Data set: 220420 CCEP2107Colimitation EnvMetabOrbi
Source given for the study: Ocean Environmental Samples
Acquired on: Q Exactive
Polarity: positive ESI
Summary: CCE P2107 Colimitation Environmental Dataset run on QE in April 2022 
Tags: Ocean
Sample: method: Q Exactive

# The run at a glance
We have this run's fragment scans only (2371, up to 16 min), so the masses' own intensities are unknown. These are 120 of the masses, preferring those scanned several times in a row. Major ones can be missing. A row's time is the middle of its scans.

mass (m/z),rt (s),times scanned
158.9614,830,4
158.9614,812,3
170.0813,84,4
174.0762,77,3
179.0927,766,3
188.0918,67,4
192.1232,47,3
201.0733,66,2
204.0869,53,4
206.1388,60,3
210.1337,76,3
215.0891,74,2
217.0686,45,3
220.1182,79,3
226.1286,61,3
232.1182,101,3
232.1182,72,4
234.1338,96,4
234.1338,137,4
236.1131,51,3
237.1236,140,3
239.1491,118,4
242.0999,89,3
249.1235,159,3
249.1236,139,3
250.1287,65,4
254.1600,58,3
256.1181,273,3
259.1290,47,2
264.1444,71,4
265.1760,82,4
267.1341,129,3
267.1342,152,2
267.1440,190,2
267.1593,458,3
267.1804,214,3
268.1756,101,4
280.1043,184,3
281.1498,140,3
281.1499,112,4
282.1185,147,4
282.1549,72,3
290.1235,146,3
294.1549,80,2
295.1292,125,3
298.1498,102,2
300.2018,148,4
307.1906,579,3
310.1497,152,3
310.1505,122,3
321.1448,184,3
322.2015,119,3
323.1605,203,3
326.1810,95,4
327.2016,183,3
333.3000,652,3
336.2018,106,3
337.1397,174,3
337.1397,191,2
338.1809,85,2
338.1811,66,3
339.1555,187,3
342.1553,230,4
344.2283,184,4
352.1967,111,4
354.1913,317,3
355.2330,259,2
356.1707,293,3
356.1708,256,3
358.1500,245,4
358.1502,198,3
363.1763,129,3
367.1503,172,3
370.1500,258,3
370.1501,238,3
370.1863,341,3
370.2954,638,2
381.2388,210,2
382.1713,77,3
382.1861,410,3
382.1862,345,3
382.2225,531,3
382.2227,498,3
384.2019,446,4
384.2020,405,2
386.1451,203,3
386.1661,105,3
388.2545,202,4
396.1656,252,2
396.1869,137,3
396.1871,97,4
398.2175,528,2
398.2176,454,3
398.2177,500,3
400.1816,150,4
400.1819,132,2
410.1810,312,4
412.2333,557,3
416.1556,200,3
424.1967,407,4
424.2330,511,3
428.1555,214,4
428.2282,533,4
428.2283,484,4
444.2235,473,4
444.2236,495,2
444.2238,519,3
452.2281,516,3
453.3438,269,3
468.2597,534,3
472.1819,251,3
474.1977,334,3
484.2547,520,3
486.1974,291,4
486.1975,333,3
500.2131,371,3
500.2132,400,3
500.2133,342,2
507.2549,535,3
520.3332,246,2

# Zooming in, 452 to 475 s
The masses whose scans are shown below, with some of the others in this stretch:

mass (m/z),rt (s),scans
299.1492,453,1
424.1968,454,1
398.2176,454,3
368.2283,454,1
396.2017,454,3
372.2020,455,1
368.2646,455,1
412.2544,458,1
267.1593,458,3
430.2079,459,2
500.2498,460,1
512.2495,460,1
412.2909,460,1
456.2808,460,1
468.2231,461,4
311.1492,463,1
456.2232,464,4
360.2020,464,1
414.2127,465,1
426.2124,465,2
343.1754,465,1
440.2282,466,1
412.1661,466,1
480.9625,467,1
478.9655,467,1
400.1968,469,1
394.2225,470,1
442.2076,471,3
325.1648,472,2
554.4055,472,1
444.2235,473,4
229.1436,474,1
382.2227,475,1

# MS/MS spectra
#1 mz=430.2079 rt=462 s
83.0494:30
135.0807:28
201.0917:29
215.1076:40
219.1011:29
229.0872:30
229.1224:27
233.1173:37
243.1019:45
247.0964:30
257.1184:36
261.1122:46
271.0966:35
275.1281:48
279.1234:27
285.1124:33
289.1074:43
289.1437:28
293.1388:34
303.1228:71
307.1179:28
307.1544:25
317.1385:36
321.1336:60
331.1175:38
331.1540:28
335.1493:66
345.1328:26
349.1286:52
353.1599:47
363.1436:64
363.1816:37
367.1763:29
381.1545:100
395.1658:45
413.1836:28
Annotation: Likely formula C20H28O9 ([M+NH4]+, ion C20H32NO9+).
Peak assignments:
381.1545 = C19H25O8+
367.1763 = C19H27O7+
363.1436 = C19H23O7+
353.1599 = C18H25O7+
349.1286 = C18H21O7+
345.1328 = C19H21O6+
335.1493 = C18H23O6+
331.1540 = C19H23O5+
331.1175 = C18H19O6+
321.1336 = C17H21O6+
317.1385 = C18H21O5+
307.1544 = C17H23O5+
303.1228 = C17H19O5+
293.1388 = C16H21O5+
289.1437 = C17H21O4+
285.1124 = C17H17O4+
279.1234 = C15H19O5+
233.1173 = C14H17O3+
229.1224 = C15H17O2+
219.1011 = C13H15O3+
215.1076 = C14H15O2+
201.0917 = C13H13O2+
135.0807 = C9H11O+
83.0494 = C5H7O+

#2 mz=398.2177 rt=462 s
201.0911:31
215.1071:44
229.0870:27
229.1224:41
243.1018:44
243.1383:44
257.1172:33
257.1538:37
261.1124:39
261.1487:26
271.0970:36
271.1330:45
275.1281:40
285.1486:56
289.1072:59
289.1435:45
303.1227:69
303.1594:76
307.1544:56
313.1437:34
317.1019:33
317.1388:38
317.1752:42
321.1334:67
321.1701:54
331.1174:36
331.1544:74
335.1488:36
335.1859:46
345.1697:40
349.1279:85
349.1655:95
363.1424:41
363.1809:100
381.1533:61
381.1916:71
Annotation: Likely formula C20H28O7 ([M+NH4]+, ion C20H32NO7+).
Peak assignments:
381.1916 = C20H29O7+
363.1809 = C20H27O6+
349.1655 = C19H25O6+
345.1697 = C20H25O5+
335.1859 = C19H27O5+
335.1488 = C18H23O6+
331.1544 = C19H23O5+
321.1701 = C18H25O5+
321.1334 = C17H21O6+
317.1752 = C19H25O4+
317.1388 = C18H21O5+
313.1437 = C19H21O4+
307.1544 = C17H23O5+
303.1594 = C18H23O4+
303.1227 = C17H19O5+
289.1435 = C17H21O4+
285.1486 = C18H21O3+
271.1330 = C17H19O3+
261.1487 = C16H21O3+
257.1538 = C17H21O2+
215.1071 = C14H15O2+
201.0911 = C13H13O2+

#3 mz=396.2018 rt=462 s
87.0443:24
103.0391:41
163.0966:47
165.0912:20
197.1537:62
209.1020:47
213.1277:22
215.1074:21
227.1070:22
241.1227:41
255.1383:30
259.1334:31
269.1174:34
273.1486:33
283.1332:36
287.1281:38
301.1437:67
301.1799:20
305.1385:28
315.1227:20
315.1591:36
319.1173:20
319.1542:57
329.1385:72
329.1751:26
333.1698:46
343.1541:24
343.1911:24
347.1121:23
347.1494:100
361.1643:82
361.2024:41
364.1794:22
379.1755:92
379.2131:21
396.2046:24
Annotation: Likely formula C20H26O7 ([M+NH4]+, ion C20H30NO7+).
Peak assignments:
396.2046 = precursor
379.1755 = C20H27O7+
361.1643 = C20H25O6+
347.1494 = C19H23O6+
343.1541 = C20H23O5+
333.1698 = C19H25O5+
329.1385 = C19H21O5+
319.1542 = C18H23O5+
319.1173 = C17H19O6+
315.1591 = C19H23O4+
315.1227 = C18H19O5+
305.1385 = C17H21O5+
301.1799 = C19H25O3+
301.1437 = C18H21O4+
287.1281 = C17H19O4+
283.1332 = C18H19O3+
273.1486 = C17H21O3+
269.1174 = C17H17O3+
259.1334 = C16H19O3+
255.1383 = C17H19O2+
215.1074 = C14H15O2+
213.1277 = C15H17O+
209.1020 = C8H17O6+
197.1537 = C12H21O2+
165.0912 = C10H13O2+
163.0966 = C7H15O4+
103.0391 = C4H7O3+
87.0443 = C4H7O2+

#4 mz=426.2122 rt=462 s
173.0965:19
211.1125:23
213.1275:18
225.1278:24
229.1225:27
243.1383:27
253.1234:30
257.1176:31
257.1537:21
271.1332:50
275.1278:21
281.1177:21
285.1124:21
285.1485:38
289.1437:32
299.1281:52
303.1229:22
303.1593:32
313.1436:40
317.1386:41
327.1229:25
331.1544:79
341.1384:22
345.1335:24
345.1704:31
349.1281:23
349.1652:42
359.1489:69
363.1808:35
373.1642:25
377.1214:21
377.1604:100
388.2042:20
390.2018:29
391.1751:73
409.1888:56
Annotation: Likely formula C21H28O8 ([M+NH4]+, ion C21H32NO8+).
Peak assignments:
391.1751 = C21H27O7+
377.1604 = C20H25O7+
373.1642 = C21H25O6+
363.1808 = C20H27O6+
359.1489 = C20H23O6+
349.1652 = C19H25O6+
349.1281 = C18H21O7+
345.1704 = C20H25O5+
345.1335 = C19H21O6+
341.1384 = C20H21O5+
331.1544 = C19H23O5+
327.1229 = C19H19O5+
317.1386 = C18H21O5+
313.1436 = C19H21O4+
303.1593 = C18H23O4+
299.1281 = C18H19O4+
289.1437 = C17H21O4+
285.1485 = C18H21O3+
281.1177 = C18H17O3+
275.1278 = C16H19O4+
257.1537 = C17H21O2+
243.1383 = C16H19O2+
229.1225 = C15H17O2+
225.1278 = C16H17O+
213.1275 = C15H17O+
211.1125 = C15H15O+
173.0965 = C12H13O+

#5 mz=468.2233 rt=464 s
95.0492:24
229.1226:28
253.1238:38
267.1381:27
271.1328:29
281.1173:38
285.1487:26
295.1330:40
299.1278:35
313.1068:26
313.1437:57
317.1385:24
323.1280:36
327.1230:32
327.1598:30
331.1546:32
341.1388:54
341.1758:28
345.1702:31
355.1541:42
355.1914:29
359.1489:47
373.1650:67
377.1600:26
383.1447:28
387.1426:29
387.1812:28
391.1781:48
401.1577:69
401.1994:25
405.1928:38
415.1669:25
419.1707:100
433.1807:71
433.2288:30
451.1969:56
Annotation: Likely formula C23H30O9 ([M+NH4]+, ion C23H34NO9+).
Peak assignments:
451.1969 = C23H31O9+
419.1707 = C22H27O8+
387.1812 = C22H27O6+
377.1600 = C20H25O7+
373.1650 = C21H25O6+
359.1489 = C20H23O6+
355.1914 = C22H27O4+
355.1541 = C21H23O5+
345.1702 = C20H25O5+
341.1758 = C21H25O4+
341.1388 = C20H21O5+
331.1546 = C19H23O5+
327.1598 = C20H23O4+
323.1280 = C20H19O4+
317.1385 = C18H21O5+
285.1487 = C18H21O3+
271.1328 = C17H19O3+
229.1226 = C15H17O2+
95.0492 = C6H7O+

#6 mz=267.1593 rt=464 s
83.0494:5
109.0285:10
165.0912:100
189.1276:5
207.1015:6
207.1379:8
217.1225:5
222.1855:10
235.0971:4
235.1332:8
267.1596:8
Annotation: The ion is C15H23O4+.
Peak assignments:
267.1596 = precursor
235.1332 = C14H19O3+
217.1225 = C14H17O2+
207.1379 = C13H19O2+
207.1015 = C12H15O3+
189.1276 = C13H17O+
165.0912 = C10H13O2+
109.0285 = C6H5O2+
83.0494 = C5H7O+

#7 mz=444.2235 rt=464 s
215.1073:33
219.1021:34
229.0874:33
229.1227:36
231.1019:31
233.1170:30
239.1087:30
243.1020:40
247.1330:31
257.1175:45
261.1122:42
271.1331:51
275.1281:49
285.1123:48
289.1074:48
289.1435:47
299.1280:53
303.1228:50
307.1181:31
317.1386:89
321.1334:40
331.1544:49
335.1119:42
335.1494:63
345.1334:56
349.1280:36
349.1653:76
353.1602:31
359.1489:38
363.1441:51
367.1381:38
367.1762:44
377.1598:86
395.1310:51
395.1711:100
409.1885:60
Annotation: Likely formula C21H30O9 ([M+NH4]+, ion C21H34NO9+).
Peak assignments:
395.1711 = C20H27O8+
377.1598 = C20H25O7+
367.1762 = C19H27O7+
367.1381 = C18H23O8+
363.1441 = C19H23O7+
359.1489 = C20H23O6+
353.1602 = C18H25O7+
349.1653 = C19H25O6+
349.1280 = C18H21O7+
345.1334 = C19H21O6+
335.1494 = C18H23O6+
331.1544 = C19H23O5+
317.1386 = C18H21O5+
299.1280 = C18H19O4+
247.1330 = C15H19O3+
243.1020 = C15H15O3+
233.1170 = C14H17O3+
231.1019 = C14H15O3+
229.1227 = C15H17O2+
219.1021 = C13H15O3+
215.1073 = C14H15O2+

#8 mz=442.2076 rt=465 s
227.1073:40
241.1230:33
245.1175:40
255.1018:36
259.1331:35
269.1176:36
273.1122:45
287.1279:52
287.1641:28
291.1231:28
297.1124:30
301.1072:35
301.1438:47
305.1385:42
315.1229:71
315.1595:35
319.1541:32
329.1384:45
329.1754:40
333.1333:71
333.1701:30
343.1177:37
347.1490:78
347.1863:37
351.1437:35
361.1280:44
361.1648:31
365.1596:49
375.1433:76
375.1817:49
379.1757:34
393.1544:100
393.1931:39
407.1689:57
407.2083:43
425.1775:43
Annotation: Likely formula C21H28O9 ([M+NH4]+, ion C21H32NO9+).
Peak assignments:
393.1544 = C20H25O8+
379.1757 = C20H27O7+
375.1433 = C20H23O7+
365.1596 = C19H25O7+
361.1648 = C20H25O6+
361.1280 = C19H21O7+
351.1437 = C18H23O7+
347.1863 = C20H27O5+
347.1490 = C19H23O6+
343.1177 = C19H19O6+
333.1701 = C19H25O5+
333.1333 = C18H21O6+
329.1754 = C20H25O4+
329.1384 = C19H21O5+
319.1541 = C18H23O5+
315.1595 = C19H23O4+
315.1229 = C18H19O5+
305.1385 = C17H21O5+
301.1438 = C18H21O4+
297.1124 = C18H17O4+
291.1231 = C16H19O5+
287.1641 = C18H23O3+
259.1331 = C16H19O3+
245.1175 = C15H17O3+
241.1230 = C16H17O2+
227.1073 = C15H15O2+

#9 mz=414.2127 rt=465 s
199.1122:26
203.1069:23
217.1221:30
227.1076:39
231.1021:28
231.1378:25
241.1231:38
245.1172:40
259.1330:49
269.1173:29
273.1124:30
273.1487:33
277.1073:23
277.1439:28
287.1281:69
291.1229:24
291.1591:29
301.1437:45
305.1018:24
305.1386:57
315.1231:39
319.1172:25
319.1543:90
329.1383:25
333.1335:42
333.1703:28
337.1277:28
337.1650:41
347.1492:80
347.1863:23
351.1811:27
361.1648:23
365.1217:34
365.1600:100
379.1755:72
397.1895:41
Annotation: Likely formula C20H28O8 ([M+NH4]+, ion C20H32NO8+).
Peak assignments:
379.1755 = C20H27O7+
365.1600 = C19H25O7+
361.1648 = C20H25O6+
351.1811 = C19H27O6+
347.1492 = C19H23O6+
337.1650 = C18H25O6+
337.1277 = C17H21O7+
333.1703 = C19H25O5+
333.1335 = C18H21O6+
329.1383 = C19H21O5+
319.1543 = C18H23O5+
319.1172 = C17H19O6+
315.1231 = C18H19O5+
305.1386 = C17H21O5+
301.1437 = C18H21O4+
291.1591 = C17H23O4+
287.1281 = C17H19O4+
277.1439 = C16H21O4+
273.1487 = C17H21O3+
269.1173 = C17H17O3+
231.1378 = C15H19O2+
227.1076 = C15H15O2+
217.1221 = C14H17O2+
203.1069 = C13H15O2+
199.1122 = C14H15O+

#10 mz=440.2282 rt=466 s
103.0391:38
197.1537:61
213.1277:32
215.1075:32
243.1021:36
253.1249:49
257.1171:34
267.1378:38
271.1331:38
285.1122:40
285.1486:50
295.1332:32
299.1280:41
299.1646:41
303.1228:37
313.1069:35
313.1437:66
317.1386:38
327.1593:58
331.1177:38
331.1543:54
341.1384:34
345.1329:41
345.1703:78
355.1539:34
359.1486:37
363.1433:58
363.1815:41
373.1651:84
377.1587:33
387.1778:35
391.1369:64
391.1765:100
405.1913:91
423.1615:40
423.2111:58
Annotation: Likely formula C22H30O8 ([M+NH4]+, ion C22H34NO8+).
Peak assignments:
405.1913 = C22H29O7+
391.1765 = C21H27O7+
377.1587 = C20H25O7+
373.1651 = C21H25O6+
363.1815 = C20H27O6+
363.1433 = C19H23O7+
359.1486 = C20H23O6+
355.1539 = C21H23O5+
345.1703 = C20H25O5+
345.1329 = C19H21O6+
341.1384 = C20H21O5+
331.1543 = C19H23O5+
327.1593 = C20H23O4+
313.1437 = C19H21O4+
299.1646 = C19H23O3+
295.1332 = C19H19O3+
215.1075 = C14H15O2+
213.1277 = C15H17O+
197.1537 = C12H21O2+
103.0391 = C4H7O3+

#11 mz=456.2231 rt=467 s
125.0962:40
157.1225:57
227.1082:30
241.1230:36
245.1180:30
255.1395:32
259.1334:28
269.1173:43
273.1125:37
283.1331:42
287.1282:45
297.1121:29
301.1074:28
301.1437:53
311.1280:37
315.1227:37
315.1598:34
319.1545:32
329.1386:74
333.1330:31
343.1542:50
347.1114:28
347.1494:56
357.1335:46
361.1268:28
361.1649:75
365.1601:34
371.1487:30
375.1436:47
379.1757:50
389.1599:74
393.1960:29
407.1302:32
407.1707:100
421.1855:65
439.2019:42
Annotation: Likely formula C22H30O9 ([M+NH4]+, ion C22H34NO9+).
Peak assignments:
421.1855 = C22H29O8+
407.1707 = C21H27O8+
389.1599 = C21H25O7+
379.1757 = C20H27O7+
375.1436 = C20H23O7+
371.1487 = C21H23O6+
365.1601 = C19H25O7+
361.1649 = C20H25O6+
357.1335 = C20H21O6+
347.1494 = C19H23O6+
343.1542 = C20H23O5+
329.1386 = C19H21O5+
319.1545 = C18H23O5+
315.1598 = C19H23O4+
311.1280 = C19H19O4+
259.1334 = C16H19O3+
245.1180 = C15H17O3+
241.1230 = C16H17O2+
157.1225 = C9H17O2+
125.0962 = C8H13O+

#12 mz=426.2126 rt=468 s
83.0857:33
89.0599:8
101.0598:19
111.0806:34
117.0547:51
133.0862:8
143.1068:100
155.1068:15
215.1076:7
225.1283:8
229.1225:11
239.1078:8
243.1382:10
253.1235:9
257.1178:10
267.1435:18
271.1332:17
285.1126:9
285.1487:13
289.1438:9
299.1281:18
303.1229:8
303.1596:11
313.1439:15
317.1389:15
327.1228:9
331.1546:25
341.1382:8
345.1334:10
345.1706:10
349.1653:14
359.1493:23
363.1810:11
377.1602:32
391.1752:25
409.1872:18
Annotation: Likely formula C21H28O8 ([M+NH4]+, ion C21H32NO8+).
Peak assignments:
409.1872 = C21H29O8+
391.1752 = C21H27O7+
377.1602 = C20H25O7+
363.1810 = C20H27O6+
359.1493 = C20H23O6+
349.1653 = C19H25O6+
345.1706 = C20H25O5+
345.1334 = C19H21O6+
341.1382 = C20H21O5+
331.1546 = C19H23O5+
327.1228 = C19H19O5+
317.1389 = C18H21O5+
313.1439 = C19H21O4+
303.1596 = C18H23O4+
299.1281 = C18H19O4+
289.1438 = C17H21O4+
285.1487 = C18H21O3+
267.1435 = C11H23O7+
243.1382 = C16H19O2+
229.1225 = C15H17O2+
225.1283 = C16H17O+
215.1076 = C14H15O2+
155.1068 = C9H15O2+
143.1068 = C8H15O2+
133.0862 = C6H13O3+
117.0547 = C5H9O3+
111.0806 = C7H11O+
101.0598 = C5H9O2+
89.0599 = C4H9O2+
83.0857 = C6H11+

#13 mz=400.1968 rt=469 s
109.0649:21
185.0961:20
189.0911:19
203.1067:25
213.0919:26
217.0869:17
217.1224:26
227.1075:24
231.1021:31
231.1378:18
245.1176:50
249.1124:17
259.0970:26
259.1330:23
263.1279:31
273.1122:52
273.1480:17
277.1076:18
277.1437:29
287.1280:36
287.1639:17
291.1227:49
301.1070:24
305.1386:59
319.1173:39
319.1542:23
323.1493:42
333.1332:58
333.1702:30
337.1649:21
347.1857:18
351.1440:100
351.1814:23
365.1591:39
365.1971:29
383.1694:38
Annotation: Likely formula C19H26O8 ([M+NH4]+, ion C19H30NO8+).
Peak assignments:
383.1694 = C19H27O8+
365.1591 = C19H25O7+
351.1440 = C18H23O7+
337.1649 = C18H25O6+
333.1332 = C18H21O6+
323.1493 = C17H23O6+
319.1542 = C18H23O5+
319.1173 = C17H19O6+
305.1386 = C17H21O5+
301.1070 = C17H17O5+
291.1227 = C16H19O5+
287.1639 = C18H23O3+
287.1280 = C17H19O4+
277.1437 = C16H21O4+
273.1480 = C17H21O3+
273.1122 = C16H17O4+
263.1279 = C15H19O4+
259.1330 = C16H19O3+
249.1124 = C14H17O4+
231.1378 = C15H19O2+
217.1224 = C14H17O2+
217.0869 = C13H13O3+
213.0919 = C14H13O2+
203.1067 = C13H15O2+
189.0911 = C12H13O2+
185.0961 = C13H13O+
109.0649 = C7H9O+

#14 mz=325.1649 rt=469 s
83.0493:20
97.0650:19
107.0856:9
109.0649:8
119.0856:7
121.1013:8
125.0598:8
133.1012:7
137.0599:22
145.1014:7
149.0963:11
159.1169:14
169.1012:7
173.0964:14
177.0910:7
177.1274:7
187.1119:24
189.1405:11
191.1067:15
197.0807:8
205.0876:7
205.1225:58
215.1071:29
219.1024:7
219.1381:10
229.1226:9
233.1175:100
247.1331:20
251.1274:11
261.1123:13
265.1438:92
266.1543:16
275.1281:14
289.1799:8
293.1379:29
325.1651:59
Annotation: Likely formula C17H24O6 ([M+H]+, ion C17H25O6+).
Peak assignments:
325.1651 = precursor
293.1379 = C16H21O5+
275.1281 = C16H19O4+
265.1438 = C15H21O4+
261.1123 = C15H17O4+
251.1274 = C14H19O4+
247.1331 = C15H19O3+
233.1175 = C14H17O3+
229.1226 = C15H17O2+
219.1381 = C14H19O2+
219.1024 = C13H15O3+
215.1071 = C14H15O2+
205.1225 = C13H17O2+
197.0807 = C10H13O4+
191.1067 = C12H15O2+
187.1119 = C13H15O+
177.1274 = C12H17O+
177.0910 = C11H13O2+
173.0964 = C12H13O+
169.1012 = C13H13+
159.1169 = C12H15+
149.0963 = C10H13O+
145.1014 = C11H13+
137.0599 = C8H9O2+
133.1012 = C10H13+
125.0598 = C7H9O2+
121.1013 = C9H13+
119.0856 = C9H11+
109.0649 = C7H9O+
107.0856 = C8H11+
97.0650 = C6H9O+
83.0493 = C5H7O+

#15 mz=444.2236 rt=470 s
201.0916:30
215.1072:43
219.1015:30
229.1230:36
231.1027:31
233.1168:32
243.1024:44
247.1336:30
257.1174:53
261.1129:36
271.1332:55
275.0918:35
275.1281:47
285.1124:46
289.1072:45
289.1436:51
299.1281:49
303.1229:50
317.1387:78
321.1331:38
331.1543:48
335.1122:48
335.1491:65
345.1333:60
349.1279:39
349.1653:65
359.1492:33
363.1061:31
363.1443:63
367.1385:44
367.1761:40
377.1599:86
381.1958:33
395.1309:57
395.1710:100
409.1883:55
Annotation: Likely formula C21H30O9 ([M+NH4]+, ion C21H34NO9+).
Peak assignments:
395.1710 = C20H27O8+
377.1599 = C20H25O7+
367.1761 = C19H27O7+
367.1385 = C18H23O8+
363.1443 = C19H23O7+
359.1492 = C20H23O6+
349.1653 = C19H25O6+
349.1279 = C18H21O7+
345.1333 = C19H21O6+
335.1491 = C18H23O6+
331.1543 = C19H23O5+
317.1387 = C18H21O5+
299.1281 = C18H19O4+
247.1336 = C15H19O3+
243.1024 = C15H15O3+
233.1168 = C14H17O3+
231.1027 = C14H15O3+
229.1230 = C15H17O2+
219.1015 = C13H15O3+
215.1072 = C14H15O2+
201.0916 = C13H13O2+

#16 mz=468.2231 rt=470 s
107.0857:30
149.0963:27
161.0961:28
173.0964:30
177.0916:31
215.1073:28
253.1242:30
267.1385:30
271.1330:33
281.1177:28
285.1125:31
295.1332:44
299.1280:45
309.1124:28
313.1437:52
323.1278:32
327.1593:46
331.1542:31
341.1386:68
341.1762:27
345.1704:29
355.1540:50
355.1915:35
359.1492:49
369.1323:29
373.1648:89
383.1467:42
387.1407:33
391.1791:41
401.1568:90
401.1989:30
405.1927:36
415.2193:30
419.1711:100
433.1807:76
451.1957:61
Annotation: The ion is C23H34NO9+.
Peak assignments:
451.1957 = C23H31O9+
419.1711 = C22H27O8+
415.2193 = C20H33NO8+•
373.1648 = C21H25O6+
359.1492 = C20H23O6+
355.1915 = C22H27O4+
355.1540 = C21H23O5+
345.1704 = C20H25O5+
341.1386 = C20H21O5+
331.1542 = C19H23O5+
327.1593 = C20H23O4+
323.1278 = C20H19O4+
271.1330 = C17H19O3+
215.1073 = C14H15O2+
177.0916 = C11H13O2+
173.0964 = C12H13O+
161.0961 = C11H13O+
149.0963 = C10H13O+
107.0857 = C8H11+

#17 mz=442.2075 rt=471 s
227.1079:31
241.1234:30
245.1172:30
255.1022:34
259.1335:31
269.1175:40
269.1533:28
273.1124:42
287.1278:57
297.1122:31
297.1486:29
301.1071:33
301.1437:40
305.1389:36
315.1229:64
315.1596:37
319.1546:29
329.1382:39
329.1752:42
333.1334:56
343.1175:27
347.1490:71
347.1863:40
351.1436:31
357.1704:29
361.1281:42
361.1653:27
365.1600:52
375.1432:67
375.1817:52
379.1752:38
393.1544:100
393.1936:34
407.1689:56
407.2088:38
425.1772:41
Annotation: Likely formula C21H28O9 ([M+NH4]+, ion C21H32NO9+).
Peak assignments:
393.1544 = C20H25O8+
379.1752 = C20H27O7+
375.1432 = C20H23O7+
365.1600 = C19H25O7+
361.1653 = C20H25O6+
361.1281 = C19H21O7+
351.1436 = C18H23O7+
347.1863 = C20H27O5+
347.1490 = C19H23O6+
343.1175 = C19H19O6+
333.1334 = C18H21O6+
329.1752 = C20H25O4+
329.1382 = C19H21O5+
319.1546 = C18H23O5+
315.1596 = C19H23O4+
315.1229 = C18H19O5+
305.1389 = C17H21O5+
301.1437 = C18H21O4+
297.1486 = C19H21O3+
297.1122 = C18H17O4+
269.1533 = C18H21O2+
259.1335 = C16H19O3+
245.1172 = C15H17O3+
241.1234 = C16H17O2+

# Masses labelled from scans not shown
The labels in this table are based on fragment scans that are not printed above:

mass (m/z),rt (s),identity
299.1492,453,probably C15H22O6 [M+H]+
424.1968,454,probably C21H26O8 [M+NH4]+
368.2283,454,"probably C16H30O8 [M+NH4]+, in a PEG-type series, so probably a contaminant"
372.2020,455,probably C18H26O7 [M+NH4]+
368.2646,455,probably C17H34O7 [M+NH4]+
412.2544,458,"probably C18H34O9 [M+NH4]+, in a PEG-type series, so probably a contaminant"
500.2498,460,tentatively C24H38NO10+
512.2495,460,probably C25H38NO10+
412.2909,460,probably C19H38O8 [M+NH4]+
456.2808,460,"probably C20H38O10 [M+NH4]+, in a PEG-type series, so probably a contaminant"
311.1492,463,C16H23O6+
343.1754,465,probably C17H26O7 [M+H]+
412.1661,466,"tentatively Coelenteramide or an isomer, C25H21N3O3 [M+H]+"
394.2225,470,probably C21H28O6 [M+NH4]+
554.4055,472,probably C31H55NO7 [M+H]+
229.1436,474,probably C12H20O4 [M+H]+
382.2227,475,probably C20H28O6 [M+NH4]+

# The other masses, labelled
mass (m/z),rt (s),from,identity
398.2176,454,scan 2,probably C20H28O7 [M+NH4]+
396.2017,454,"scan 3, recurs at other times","probably C20H26O7 [M+NH4]+ (perhaps background, or a peak's tail)"
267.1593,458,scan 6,C15H23O4+
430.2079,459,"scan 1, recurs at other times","probably C20H28O9 [M+NH4]+ (perhaps background, or a peak's tail)"
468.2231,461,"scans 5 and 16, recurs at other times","probably C23H30O9 [M+NH4]+ (perhaps background, or a peak's tail)"
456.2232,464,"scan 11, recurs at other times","probably C22H30O9 [M+NH4]+ (perhaps background, or a peak's tail)"
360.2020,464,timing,probably [M+NH4]+ of the molecule that gives 343.1754 (C17H26O7)
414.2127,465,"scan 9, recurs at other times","probably C20H28O8 [M+NH4]+ (perhaps background, or a peak's tail)"
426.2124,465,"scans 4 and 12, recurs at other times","probably C21H28O8 [M+NH4]+ (perhaps background, or a peak's tail)"
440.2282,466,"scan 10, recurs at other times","probably C22H30O8 [M+NH4]+ (perhaps background, or a peak's tail)"
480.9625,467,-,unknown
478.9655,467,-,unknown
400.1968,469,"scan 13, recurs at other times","probably C19H26O8 [M+NH4]+ (perhaps background, or a peak's tail)"
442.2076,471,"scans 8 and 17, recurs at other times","probably C21H28O9 [M+NH4]+ (perhaps background, or a peak's tail)"
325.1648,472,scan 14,probably C17H24O6 [M+H]+
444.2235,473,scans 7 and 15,probably C21H30O9 [M+NH4]+

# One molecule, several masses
- At 465 s, 2 masses probably come from one molecule, C17H26O7: 343.1754 [M+H]+ and 360.2020 [M+NH4]+.